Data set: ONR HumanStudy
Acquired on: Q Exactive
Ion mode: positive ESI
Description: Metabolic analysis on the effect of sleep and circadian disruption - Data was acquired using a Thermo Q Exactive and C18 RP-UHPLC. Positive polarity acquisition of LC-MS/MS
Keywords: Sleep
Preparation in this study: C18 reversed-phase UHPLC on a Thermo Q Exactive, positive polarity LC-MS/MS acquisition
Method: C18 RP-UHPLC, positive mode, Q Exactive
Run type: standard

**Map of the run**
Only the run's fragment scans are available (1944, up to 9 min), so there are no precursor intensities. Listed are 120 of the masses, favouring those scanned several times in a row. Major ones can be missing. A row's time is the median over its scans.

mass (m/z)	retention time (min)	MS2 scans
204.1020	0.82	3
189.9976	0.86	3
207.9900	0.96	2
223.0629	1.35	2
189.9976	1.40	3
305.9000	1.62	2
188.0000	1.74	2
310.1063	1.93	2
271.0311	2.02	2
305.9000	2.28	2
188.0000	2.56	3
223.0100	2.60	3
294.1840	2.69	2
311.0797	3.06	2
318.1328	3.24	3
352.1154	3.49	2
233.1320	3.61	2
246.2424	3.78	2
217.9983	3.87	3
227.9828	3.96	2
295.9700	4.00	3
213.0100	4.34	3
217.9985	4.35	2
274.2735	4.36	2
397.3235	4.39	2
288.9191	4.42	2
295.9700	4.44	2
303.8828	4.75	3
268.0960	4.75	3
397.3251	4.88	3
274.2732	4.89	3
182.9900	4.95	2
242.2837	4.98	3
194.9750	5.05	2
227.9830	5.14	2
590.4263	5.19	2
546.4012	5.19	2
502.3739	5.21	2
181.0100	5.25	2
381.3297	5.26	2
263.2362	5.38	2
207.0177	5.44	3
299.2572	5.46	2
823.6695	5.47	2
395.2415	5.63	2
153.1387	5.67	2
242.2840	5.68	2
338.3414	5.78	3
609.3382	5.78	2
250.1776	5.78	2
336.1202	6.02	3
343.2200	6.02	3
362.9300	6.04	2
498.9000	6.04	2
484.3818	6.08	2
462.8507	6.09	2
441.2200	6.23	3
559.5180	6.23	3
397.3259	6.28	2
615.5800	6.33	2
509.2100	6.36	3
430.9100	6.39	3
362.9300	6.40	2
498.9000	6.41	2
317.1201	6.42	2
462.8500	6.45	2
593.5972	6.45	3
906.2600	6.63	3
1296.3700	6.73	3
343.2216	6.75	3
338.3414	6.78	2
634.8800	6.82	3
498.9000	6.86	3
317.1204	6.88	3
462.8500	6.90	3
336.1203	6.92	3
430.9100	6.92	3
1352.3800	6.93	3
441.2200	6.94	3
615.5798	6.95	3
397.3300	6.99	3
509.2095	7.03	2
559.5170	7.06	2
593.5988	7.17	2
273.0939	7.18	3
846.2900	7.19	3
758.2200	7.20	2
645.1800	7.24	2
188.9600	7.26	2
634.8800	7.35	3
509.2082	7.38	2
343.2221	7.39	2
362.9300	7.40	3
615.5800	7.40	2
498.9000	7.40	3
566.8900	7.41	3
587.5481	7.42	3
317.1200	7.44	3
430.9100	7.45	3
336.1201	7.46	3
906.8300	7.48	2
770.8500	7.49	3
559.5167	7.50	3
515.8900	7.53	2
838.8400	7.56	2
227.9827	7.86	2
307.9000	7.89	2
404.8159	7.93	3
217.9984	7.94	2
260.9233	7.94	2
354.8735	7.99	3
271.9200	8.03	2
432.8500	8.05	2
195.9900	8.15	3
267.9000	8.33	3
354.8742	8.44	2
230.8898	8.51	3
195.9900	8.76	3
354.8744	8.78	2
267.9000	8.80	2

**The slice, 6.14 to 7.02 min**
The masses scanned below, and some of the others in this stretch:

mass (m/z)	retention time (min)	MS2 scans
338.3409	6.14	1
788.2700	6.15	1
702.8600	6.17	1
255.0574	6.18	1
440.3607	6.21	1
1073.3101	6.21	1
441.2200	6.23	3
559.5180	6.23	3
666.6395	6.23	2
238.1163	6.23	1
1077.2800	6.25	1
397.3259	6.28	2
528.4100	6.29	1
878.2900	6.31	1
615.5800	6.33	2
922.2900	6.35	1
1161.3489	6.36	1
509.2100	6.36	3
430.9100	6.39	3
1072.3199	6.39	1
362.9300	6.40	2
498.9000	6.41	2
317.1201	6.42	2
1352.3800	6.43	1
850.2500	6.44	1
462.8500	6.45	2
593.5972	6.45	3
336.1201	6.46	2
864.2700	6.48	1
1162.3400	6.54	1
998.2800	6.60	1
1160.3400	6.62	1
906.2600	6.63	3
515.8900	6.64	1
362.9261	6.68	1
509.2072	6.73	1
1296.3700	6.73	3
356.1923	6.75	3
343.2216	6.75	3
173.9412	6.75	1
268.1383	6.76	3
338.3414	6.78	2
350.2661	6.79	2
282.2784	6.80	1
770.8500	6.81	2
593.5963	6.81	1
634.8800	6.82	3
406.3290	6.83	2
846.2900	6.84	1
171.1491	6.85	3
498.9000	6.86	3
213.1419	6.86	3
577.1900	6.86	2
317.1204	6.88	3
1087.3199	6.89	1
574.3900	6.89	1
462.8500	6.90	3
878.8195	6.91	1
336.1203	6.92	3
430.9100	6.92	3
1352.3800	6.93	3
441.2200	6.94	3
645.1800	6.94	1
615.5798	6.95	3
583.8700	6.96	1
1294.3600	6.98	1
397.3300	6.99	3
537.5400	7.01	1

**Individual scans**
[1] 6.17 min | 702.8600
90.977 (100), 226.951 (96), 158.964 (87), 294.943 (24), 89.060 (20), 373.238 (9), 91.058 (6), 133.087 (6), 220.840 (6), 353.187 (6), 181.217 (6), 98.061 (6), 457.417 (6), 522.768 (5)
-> Formula: undetermined. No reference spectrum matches.

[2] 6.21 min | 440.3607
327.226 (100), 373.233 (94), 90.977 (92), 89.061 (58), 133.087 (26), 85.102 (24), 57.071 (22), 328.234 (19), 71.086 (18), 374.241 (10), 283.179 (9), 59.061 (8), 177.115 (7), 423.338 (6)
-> Formula: undetermined. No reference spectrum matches.

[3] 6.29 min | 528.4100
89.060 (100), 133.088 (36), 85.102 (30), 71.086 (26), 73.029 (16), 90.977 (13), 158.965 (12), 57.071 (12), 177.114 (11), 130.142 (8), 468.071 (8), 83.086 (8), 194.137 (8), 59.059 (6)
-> Formula: undetermined. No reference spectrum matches.

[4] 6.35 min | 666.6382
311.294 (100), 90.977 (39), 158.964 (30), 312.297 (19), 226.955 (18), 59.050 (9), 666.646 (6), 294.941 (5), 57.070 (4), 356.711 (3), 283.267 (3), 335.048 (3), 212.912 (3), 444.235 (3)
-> Tentatively dimethylbis[2-(octadecanoyloxy)ethyl]azanium, CCCCCCCCCCCCCCCCCC(=O)OCC[N+](C)(C)CCOC(=O)CCCCCCCCCCCCCCCCC or a related isomer (C42H84NO4, [M]+). Much of the strong signal is not assigned to this ion.

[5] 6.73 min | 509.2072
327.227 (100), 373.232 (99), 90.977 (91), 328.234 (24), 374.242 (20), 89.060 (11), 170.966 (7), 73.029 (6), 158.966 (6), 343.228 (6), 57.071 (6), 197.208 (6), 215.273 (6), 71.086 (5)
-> Formula: undetermined. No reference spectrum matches.

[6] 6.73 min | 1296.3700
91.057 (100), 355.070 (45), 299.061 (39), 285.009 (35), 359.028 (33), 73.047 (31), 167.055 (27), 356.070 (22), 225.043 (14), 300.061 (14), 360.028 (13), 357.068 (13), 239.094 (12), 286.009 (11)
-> Likely siloxane background ion. (p = 0.95)

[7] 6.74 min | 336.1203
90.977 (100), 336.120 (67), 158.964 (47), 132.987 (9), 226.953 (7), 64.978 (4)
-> Ion formula probably C18H19NNaO4+. This ion alone may not settle the call. Much of the strong signal is not assigned to this ion.

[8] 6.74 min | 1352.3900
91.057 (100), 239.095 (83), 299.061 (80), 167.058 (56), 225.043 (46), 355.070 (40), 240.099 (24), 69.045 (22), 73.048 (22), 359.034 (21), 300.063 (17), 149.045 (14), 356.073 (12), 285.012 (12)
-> Likely siloxane background ion. (p = 0.95)

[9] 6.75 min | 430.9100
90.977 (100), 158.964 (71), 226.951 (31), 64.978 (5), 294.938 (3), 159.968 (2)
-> Likely salt cluster ion. (p = 0.80)

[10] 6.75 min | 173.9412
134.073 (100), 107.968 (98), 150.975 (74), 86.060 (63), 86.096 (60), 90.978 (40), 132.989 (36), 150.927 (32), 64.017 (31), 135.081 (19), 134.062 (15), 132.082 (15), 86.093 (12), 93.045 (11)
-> Formula: undetermined. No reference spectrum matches.

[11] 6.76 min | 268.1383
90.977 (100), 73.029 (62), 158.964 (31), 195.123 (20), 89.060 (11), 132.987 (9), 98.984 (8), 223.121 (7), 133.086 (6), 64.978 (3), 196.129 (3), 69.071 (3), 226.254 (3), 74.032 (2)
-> Ion formula probably C10H22NO7+. This spectrum alone may not be enough to confirm it. Much of the strong signal is not assigned to this ion.

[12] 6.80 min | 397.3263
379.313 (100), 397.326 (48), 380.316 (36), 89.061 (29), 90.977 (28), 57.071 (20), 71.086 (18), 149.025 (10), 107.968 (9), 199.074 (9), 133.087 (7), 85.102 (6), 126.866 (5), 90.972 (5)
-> Formula: undetermined. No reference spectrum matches.

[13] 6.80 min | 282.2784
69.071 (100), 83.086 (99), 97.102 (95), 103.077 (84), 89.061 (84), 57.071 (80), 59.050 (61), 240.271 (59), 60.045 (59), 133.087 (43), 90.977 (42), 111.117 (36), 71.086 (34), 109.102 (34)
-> Formula: undetermined. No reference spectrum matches.

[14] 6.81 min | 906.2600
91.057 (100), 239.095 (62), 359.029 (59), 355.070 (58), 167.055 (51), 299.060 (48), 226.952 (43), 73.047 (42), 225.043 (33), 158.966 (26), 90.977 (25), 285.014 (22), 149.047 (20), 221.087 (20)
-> Likely siloxane background ion. (p = 0.95)

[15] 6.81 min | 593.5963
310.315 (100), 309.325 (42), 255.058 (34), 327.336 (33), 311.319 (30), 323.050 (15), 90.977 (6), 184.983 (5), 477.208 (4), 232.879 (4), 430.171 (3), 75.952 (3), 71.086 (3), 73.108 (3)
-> Ion formula probably C38H77N2O2+. This spectrum alone may not be enough to confirm it.

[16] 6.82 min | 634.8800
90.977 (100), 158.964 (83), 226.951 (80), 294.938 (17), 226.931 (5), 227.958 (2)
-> Likely salt cluster ion. (p = 0.80)

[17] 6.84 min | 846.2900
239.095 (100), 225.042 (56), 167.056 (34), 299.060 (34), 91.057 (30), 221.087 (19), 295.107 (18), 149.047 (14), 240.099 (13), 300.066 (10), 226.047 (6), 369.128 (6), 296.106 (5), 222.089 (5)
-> Likely siloxane background ion. (p = 0.95)

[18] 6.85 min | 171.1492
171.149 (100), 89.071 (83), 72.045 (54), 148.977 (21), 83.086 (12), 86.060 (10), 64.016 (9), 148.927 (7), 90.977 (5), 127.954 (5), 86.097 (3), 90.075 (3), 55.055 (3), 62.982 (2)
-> C9H19N2O+; most likely C9H18N2O as [M+H]+. No structure assigned. (p = 0.87).
Possible structures for C9H18N2O [M+H]+ (probability):
- 3-Cyclohexyl-1,1-dimethylurea, CN(C)C(=O)NC1CCCCC1: 27%
- something else: 73%
Assigned peaks:
- 72.045 C3H6NO+ (C6H13N lost)
- 83.086 C6H11+ (C3H8N2O lost)
- 86.060 C4H8NO+ (C5H11N lost)
- 86.097 C5H12N+ (C4H7NO lost)
- 89.071 C3H9N2O+ (C6H10 lost)
- 171.149 C9H19N2O+ precursor

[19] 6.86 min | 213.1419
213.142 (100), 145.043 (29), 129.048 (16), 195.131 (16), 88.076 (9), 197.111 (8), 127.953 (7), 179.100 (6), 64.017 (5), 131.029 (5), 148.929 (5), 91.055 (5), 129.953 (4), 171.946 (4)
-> Losses from the precursor: H2O to 195.131. Formula: undetermined. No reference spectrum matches.

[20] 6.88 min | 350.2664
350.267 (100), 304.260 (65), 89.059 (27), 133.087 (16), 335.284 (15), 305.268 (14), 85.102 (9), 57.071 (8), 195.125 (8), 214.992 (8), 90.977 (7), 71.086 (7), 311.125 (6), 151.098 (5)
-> Formula: undetermined. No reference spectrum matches.

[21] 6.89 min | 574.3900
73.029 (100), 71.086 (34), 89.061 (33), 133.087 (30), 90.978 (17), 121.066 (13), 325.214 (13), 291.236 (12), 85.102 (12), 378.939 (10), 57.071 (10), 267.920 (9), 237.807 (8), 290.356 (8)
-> Formula: undetermined. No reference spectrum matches.

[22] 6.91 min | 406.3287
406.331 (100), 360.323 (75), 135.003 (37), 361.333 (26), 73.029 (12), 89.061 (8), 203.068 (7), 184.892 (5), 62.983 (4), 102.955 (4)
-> Ion formula probably C25H44NO3+. A better scan would help confirm this.

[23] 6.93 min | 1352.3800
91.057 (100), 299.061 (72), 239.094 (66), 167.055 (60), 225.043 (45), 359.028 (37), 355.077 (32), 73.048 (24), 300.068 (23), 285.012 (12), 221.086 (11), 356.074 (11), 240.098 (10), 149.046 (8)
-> Likely siloxane background ion. (p = 0.95)

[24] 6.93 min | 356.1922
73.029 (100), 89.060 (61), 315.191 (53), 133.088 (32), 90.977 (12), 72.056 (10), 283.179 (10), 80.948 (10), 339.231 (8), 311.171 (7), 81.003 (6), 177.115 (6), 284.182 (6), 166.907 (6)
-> Formula: undetermined. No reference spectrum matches.

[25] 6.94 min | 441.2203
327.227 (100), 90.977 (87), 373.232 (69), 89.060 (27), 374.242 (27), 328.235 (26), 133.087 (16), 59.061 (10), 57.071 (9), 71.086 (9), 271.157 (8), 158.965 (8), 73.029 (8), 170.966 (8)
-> Formula: undetermined. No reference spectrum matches.

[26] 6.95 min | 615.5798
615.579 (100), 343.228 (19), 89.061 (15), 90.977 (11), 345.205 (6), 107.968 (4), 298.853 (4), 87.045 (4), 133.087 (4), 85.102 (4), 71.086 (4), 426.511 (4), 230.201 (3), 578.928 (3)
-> Ion formula probably C38H76N2NaO2+. This ion alone may not settle the call.

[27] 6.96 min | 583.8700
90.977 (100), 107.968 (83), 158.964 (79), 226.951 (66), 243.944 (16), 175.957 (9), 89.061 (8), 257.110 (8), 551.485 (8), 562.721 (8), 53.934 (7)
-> Likely inorganic or metal-containing ion. (p = 0.80)

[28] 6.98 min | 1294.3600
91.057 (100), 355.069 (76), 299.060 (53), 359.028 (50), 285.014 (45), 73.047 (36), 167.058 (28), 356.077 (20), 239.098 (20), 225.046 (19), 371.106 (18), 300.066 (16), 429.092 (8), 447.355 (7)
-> Likely siloxane background ion. (p = 0.95)

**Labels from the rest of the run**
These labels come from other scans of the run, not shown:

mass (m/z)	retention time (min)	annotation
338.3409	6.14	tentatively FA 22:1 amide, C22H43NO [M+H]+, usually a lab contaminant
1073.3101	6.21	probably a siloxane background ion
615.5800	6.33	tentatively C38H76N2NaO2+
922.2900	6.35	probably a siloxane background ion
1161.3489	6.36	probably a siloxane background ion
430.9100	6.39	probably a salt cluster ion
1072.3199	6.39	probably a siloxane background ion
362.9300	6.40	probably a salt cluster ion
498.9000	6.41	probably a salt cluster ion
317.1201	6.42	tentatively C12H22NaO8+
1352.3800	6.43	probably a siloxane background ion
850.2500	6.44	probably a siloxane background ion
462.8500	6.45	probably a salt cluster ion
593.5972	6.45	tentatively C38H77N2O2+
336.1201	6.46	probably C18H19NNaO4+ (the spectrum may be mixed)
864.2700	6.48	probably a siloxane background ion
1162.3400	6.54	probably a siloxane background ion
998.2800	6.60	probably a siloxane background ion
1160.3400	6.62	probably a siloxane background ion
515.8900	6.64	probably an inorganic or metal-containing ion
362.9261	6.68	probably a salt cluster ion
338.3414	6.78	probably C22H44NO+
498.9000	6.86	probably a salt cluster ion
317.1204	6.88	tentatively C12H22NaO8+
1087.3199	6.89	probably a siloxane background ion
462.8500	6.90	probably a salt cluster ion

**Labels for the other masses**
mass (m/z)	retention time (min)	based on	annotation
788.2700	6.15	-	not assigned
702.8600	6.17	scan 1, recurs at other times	not assigned (perhaps background, or a peak's tail)
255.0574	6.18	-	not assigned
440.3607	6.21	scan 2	not assigned
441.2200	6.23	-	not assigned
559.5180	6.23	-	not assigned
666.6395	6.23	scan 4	tentatively dimethylbis[2-(octadecanoyloxy)ethyl]azanium or an isomer, C42H84NO4 [M]+ (the spectrum may be mixed), usually a lab contaminant
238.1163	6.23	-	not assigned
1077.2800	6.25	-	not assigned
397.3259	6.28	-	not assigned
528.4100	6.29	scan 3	not assigned
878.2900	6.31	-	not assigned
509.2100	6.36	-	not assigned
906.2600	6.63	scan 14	probably a siloxane background ion
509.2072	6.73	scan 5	not assigned
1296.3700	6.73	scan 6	probably a siloxane background ion
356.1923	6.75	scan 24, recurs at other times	not assigned (perhaps background, or a peak's tail)
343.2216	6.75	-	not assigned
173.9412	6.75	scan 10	not assigned
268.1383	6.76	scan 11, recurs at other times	tentatively C10H22NO7+ (the spectrum may be mixed) (perhaps background, or a peak's tail)
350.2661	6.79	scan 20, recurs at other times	not assigned (perhaps background, or a peak's tail)
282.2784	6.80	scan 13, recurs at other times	not assigned (perhaps background, or a peak's tail)
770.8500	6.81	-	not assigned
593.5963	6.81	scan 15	tentatively C38H77N2O2+
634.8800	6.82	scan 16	probably a salt cluster ion
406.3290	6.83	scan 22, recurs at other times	tentatively C25H44NO3+ (perhaps background, or a peak's tail)
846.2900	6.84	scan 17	probably a siloxane background ion
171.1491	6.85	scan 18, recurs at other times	probably C9H18N2O [M+H]+ (perhaps background, or a peak's tail)
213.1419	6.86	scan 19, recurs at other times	not assigned (perhaps background, or a peak's tail)
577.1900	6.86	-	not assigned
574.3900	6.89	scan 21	not assigned
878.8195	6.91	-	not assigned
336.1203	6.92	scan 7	tentatively C18H19NNaO4+ (the spectrum may be mixed)
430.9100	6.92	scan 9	probably a salt cluster ion
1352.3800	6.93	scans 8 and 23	probably a siloxane background ion
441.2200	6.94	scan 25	not assigned
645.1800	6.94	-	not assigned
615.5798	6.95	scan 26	tentatively C38H76N2NaO2+
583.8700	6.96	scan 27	probably an inorganic or metal-containing ion
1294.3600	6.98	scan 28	probably a siloxane background ion
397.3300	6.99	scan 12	not assigned
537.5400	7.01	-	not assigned